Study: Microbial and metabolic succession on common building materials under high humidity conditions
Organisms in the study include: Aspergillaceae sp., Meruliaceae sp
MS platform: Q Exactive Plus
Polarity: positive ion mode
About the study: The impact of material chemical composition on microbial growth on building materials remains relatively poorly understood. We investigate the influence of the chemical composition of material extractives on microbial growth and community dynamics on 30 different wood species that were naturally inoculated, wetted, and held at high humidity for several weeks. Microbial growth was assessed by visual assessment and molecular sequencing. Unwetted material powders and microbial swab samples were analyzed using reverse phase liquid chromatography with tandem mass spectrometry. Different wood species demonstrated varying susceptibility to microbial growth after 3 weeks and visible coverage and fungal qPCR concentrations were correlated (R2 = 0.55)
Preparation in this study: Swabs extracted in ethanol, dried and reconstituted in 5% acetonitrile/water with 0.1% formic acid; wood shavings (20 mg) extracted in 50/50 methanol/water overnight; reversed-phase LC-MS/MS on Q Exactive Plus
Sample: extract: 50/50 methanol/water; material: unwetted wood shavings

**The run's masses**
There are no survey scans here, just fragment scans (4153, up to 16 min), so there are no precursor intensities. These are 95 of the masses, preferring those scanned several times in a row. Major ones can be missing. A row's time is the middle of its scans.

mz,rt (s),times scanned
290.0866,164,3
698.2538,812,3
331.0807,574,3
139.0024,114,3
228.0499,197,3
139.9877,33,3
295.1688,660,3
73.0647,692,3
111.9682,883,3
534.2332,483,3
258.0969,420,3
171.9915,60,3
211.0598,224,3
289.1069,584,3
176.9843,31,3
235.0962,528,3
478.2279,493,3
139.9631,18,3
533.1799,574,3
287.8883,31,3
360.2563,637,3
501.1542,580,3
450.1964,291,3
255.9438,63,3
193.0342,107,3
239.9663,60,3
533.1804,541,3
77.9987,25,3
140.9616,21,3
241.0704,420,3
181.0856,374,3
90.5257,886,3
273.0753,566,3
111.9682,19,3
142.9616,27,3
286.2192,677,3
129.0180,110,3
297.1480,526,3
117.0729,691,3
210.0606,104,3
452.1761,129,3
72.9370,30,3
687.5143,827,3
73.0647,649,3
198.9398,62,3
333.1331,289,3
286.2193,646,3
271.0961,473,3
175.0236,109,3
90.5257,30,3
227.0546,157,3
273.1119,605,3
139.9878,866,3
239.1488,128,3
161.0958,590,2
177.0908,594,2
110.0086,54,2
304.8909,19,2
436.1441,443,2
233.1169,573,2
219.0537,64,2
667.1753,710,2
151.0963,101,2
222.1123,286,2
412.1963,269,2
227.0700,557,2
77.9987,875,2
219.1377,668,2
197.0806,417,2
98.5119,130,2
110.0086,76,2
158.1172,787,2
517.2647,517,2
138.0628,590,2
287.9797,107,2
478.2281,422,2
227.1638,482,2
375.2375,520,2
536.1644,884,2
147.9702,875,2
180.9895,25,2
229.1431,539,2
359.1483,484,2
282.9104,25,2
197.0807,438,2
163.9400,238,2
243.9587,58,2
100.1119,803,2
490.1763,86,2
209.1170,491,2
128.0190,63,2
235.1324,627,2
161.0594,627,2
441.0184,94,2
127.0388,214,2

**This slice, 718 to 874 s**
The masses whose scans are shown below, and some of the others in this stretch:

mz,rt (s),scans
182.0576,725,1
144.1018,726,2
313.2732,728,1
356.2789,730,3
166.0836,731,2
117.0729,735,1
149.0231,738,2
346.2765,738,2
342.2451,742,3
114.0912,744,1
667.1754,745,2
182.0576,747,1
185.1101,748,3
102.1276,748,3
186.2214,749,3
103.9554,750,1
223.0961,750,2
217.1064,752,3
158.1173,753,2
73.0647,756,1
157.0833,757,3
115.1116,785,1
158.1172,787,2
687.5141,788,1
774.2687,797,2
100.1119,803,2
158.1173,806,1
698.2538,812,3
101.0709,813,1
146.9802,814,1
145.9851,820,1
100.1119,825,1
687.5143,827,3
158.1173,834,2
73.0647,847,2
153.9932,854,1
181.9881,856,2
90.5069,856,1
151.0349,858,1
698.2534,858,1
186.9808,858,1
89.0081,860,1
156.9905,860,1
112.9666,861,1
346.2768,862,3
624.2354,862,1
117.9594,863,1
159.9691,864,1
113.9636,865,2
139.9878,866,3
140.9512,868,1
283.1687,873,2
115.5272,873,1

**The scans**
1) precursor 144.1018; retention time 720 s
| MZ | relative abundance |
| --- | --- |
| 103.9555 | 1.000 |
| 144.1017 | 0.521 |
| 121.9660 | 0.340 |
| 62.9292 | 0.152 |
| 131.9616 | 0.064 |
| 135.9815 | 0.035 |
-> Tentative composition C7H14NO2+. Some main peaks are unassigned, so the spectrum may be mixed.

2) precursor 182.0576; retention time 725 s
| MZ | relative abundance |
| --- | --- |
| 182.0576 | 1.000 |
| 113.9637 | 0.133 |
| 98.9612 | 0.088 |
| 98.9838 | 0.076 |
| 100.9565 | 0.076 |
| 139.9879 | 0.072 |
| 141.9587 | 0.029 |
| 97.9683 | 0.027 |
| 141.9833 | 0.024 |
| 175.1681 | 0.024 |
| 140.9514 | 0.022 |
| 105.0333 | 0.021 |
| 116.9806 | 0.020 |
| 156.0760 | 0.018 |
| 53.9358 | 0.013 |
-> Likely inorganic or metal-containing ion. (p = 0.80)

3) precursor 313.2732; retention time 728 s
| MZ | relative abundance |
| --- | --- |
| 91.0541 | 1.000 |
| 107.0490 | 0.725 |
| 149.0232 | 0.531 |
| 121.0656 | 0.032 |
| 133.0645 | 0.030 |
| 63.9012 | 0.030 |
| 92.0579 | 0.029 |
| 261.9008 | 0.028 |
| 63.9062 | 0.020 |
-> The ion is C19H37O3+. A better scan would help confirm this. (p = 0.98).
Peak assignments: 91.0541 = C7H7+; 107.0490 = C7H7O+

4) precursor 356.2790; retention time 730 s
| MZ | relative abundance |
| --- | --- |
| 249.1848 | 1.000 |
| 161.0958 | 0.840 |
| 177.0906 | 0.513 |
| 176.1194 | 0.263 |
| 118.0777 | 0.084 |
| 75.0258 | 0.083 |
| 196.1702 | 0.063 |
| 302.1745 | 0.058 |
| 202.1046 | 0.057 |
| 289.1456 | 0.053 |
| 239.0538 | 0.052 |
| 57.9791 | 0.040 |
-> Tentative composition C20H38NO4+. (p = 0.78).
Peak assignments: 161.0958 = C11H13O+; 176.1194 = C12H16O+•; 177.0906 = C11H13O2+; 196.1702 = C12H22NO+

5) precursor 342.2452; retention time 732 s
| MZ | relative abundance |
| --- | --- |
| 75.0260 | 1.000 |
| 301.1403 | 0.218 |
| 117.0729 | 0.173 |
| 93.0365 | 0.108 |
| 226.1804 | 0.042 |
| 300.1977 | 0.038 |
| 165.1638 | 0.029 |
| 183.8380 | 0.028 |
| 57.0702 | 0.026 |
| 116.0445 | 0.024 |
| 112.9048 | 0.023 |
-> Tentative composition C19H36NO2S+. A better scan would help confirm this. (p = 0.82).
Peak assignments: 75.0260 = C3H7S+; 93.0365 = C3H9OS+; 117.0729 = C6H13S+; 226.1804 = C13H24NO2+

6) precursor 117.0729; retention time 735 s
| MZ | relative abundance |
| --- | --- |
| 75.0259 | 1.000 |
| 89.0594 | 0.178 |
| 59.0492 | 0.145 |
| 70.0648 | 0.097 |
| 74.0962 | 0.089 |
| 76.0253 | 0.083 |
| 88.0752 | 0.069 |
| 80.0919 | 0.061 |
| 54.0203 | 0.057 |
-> Tentative composition C6H13S+. Possibly formed in the source. (p = 0.81).
Peak assignments: 75.0259 = C3H7S+

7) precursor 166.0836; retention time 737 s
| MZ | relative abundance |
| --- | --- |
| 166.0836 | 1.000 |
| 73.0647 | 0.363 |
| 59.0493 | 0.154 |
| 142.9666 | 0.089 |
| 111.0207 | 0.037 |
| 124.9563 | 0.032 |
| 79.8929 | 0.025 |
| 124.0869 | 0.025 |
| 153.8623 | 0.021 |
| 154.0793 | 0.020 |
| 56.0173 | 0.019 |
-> Ion C7H13NNaO2+, likely [M+Na]+ of C7H13NO2; structure open. Another ion of the same compound would help confirm this. (p = 0.77).
Peak assignments: 59.0493 = C3H7O+; 73.0647 = C4H9O+; 166.0836 = precursor

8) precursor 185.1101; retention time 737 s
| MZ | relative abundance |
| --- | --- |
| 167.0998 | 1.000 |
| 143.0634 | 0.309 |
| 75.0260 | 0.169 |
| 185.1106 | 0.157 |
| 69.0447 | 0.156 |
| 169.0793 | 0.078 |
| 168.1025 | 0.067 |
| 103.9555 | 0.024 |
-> Precursor loses H2O to 167.0998, C3H6 to 143.0634. Low-mass fragments fit 69.0447 C3H5N2+.

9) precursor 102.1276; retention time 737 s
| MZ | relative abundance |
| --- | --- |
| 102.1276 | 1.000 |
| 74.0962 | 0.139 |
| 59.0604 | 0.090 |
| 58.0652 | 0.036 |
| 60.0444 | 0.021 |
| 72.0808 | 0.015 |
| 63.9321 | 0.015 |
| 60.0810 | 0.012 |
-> Likely Triethylamine, CCN(CC)CC (C6H15N, [M+H]+). (p = 0.78). Class: Organonitrogen compounds.
Peak assignments: 58.0652 = C3H8N+; 60.0810 = C3H10N+; 72.0808 = C4H10N+; 74.0962 = C4H12N+; 102.1276 = precursor
Chance of each structure for C6H15N [M+H]+: Triethylamine, CCN(CC)CC (78%); not listed (22%)

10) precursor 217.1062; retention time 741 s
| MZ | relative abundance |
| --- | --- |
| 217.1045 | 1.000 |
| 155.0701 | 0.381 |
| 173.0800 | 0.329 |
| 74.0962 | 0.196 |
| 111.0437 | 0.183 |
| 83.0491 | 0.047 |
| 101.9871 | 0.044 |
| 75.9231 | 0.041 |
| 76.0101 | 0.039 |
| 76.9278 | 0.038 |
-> Low-mass fragments fit 155.0701 C8H11O3+, 83.0491 C5H7O+, 74.0962 C4H12N+. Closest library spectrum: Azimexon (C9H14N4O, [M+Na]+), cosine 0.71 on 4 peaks; too weak to name it.

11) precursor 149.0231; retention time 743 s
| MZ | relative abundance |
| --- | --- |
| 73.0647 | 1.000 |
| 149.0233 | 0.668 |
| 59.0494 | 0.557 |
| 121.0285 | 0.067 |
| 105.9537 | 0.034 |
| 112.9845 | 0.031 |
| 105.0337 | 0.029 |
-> The ion is C8H5O3+. A better scan would help confirm this. Some main peaks are unassigned, so the spectrum may be mixed.

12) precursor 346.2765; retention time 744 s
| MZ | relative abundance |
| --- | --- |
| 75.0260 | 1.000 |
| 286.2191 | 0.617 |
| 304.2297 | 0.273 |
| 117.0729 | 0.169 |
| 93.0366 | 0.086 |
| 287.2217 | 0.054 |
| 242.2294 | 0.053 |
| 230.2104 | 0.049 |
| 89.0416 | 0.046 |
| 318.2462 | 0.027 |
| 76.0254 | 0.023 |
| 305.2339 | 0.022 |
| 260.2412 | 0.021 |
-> Precursor loses C3H6 to 304.2297. Ranked ion formulas (unconfirmed): C19H40NO2S+ 0.27.

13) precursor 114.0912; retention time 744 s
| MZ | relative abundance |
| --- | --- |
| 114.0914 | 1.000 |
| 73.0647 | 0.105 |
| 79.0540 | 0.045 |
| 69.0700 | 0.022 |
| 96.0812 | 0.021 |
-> The ion is C6H12NO+. (p = 1.00).
Peak assignments: 69.0700 = C5H9+; 73.0647 = C4H9O+; 79.0540 = C6H7+; 96.0812 = C6H10N+; 114.0914 = precursor

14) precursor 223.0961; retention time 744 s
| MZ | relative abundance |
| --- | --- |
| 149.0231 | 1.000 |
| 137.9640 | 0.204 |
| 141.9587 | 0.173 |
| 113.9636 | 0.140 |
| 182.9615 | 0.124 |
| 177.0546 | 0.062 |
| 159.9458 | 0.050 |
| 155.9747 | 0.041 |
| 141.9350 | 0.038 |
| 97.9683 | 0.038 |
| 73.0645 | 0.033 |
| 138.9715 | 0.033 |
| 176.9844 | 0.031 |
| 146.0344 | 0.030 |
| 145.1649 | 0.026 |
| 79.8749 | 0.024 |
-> [M+H]+ of C12H14O4; best candidate, uncertain: Diethyl phthalate, CCOC(=O)c1ccccc1C(=O)OCC. (p = 0.62). Class: Benzene and substituted derivatives.
Peak assignments: 149.0231 = C8H5O3+; 177.0546 = C10H9O3+
Chance of each structure for C12H14O4 [M+H]+: Diethyl phthalate, CCOC(=O)c1ccccc1C(=O)OCC (62%); not listed (38%)

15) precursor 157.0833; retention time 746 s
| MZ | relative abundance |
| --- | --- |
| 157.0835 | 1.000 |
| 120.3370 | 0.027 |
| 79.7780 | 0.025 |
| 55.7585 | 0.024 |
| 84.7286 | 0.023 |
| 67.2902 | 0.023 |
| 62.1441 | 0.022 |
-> The ion is C6H14NaO3+. Another ion of the same compound would help confirm this.

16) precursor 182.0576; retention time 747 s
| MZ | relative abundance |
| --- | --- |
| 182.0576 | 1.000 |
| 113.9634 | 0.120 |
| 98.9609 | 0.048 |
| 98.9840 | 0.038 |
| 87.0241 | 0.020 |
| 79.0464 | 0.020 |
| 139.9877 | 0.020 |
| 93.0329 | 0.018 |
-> Tentative composition C7H13KNO2+. Another ion of the same compound would help confirm this.

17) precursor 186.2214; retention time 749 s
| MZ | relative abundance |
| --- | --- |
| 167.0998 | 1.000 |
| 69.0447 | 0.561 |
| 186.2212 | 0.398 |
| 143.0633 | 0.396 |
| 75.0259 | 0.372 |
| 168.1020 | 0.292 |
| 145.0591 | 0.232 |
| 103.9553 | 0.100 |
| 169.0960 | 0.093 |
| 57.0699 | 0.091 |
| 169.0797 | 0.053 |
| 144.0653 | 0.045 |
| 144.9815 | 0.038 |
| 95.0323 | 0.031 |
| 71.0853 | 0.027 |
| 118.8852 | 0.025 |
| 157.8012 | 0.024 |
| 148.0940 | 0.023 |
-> Tentative composition C12H28N+. A better scan would help confirm this. Some main peaks are unassigned, so the spectrum may be mixed.

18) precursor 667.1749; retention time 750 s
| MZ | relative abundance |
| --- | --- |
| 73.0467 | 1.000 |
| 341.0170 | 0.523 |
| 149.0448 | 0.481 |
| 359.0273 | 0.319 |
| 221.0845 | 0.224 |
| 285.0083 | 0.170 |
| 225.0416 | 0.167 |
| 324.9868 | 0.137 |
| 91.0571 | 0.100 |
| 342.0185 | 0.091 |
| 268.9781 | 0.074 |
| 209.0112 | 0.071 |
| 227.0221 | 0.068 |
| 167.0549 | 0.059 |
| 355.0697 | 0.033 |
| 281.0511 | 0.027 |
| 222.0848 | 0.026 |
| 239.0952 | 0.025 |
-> Likely siloxane background ion. (p = 0.95)

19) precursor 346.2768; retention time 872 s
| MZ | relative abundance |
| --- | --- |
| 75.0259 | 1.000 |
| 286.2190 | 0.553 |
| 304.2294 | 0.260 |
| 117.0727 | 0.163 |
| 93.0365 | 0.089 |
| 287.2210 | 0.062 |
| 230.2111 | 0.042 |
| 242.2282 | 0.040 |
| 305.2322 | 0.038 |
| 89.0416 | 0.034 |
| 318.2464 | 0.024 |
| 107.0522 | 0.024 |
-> Formula C19H39NO2S ([M+H]+), rings plus double bonds: 1. No structure assigned.
Peak assignments: 75.0259 = C3H7S+; 93.0365 = C3H9OS+; 117.0727 = C6H13S+; 230.2111 = C13H28NO2+; 286.2190 = C16H32NOS+; 304.2294 = C16H34NO2S+

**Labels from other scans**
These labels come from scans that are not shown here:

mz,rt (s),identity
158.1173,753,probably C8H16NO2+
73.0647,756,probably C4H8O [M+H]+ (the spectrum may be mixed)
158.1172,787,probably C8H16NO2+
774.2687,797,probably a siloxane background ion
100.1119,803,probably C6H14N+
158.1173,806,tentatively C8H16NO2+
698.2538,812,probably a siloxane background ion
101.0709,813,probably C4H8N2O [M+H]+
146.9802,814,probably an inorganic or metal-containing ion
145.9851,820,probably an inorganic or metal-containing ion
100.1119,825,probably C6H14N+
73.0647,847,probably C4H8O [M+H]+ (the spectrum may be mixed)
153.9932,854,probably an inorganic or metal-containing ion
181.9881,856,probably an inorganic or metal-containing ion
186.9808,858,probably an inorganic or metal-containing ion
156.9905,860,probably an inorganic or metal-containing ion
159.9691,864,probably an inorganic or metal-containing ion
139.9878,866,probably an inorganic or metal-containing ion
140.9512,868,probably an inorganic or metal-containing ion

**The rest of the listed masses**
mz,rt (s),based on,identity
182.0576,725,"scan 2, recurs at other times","probably an inorganic or metal-containing ion (perhaps background, or a peak's tail)"
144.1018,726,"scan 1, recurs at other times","tentatively C7H14NO2+ (the spectrum may be mixed) (perhaps background, or a peak's tail)"
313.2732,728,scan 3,probably C19H37O3+
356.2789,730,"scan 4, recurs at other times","tentatively C20H38NO4+ (perhaps background, or a peak's tail)"
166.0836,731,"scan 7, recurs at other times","probably C7H13NO2 [M+Na]+ (perhaps background, or a peak's tail)"
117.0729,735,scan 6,tentatively C6H13S+
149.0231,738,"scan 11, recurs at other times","probably C8H5O3+ (the spectrum may be mixed) (perhaps background, or a peak's tail)"
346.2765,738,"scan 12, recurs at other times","unassigned (perhaps background, or a peak's tail)"
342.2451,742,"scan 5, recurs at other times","tentatively C19H36NO2S+ (perhaps background, or a peak's tail)"
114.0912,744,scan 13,C6H12NO+
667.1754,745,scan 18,probably a siloxane background ion
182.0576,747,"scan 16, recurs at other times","tentatively C7H13KNO2+ (perhaps background, or a peak's tail)"
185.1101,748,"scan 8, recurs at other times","unassigned (perhaps background, or a peak's tail)"
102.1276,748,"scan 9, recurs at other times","likely Triethylamine, C6H15N [M+H]+, usually a lab contaminant (perhaps background, or a peak's tail)"
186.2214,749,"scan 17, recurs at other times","tentatively C12H28N+ (the spectrum may be mixed) (perhaps background, or a peak's tail)"
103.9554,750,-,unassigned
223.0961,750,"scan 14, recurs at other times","tentatively Diethyl phthalate, C12H14O4 [M+H]+, usually a lab contaminant (perhaps background, or a peak's tail)"
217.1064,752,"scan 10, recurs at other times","unassigned (perhaps background, or a peak's tail)"
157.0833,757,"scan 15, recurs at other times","probably C6H14NaO3+ (perhaps background, or a peak's tail)"
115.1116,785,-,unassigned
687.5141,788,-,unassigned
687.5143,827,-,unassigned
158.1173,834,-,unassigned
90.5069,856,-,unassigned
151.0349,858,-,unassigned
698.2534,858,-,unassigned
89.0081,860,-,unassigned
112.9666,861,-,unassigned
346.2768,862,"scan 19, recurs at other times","probably C19H39NO2S [M+H]+ (perhaps background, or a peak's tail)"
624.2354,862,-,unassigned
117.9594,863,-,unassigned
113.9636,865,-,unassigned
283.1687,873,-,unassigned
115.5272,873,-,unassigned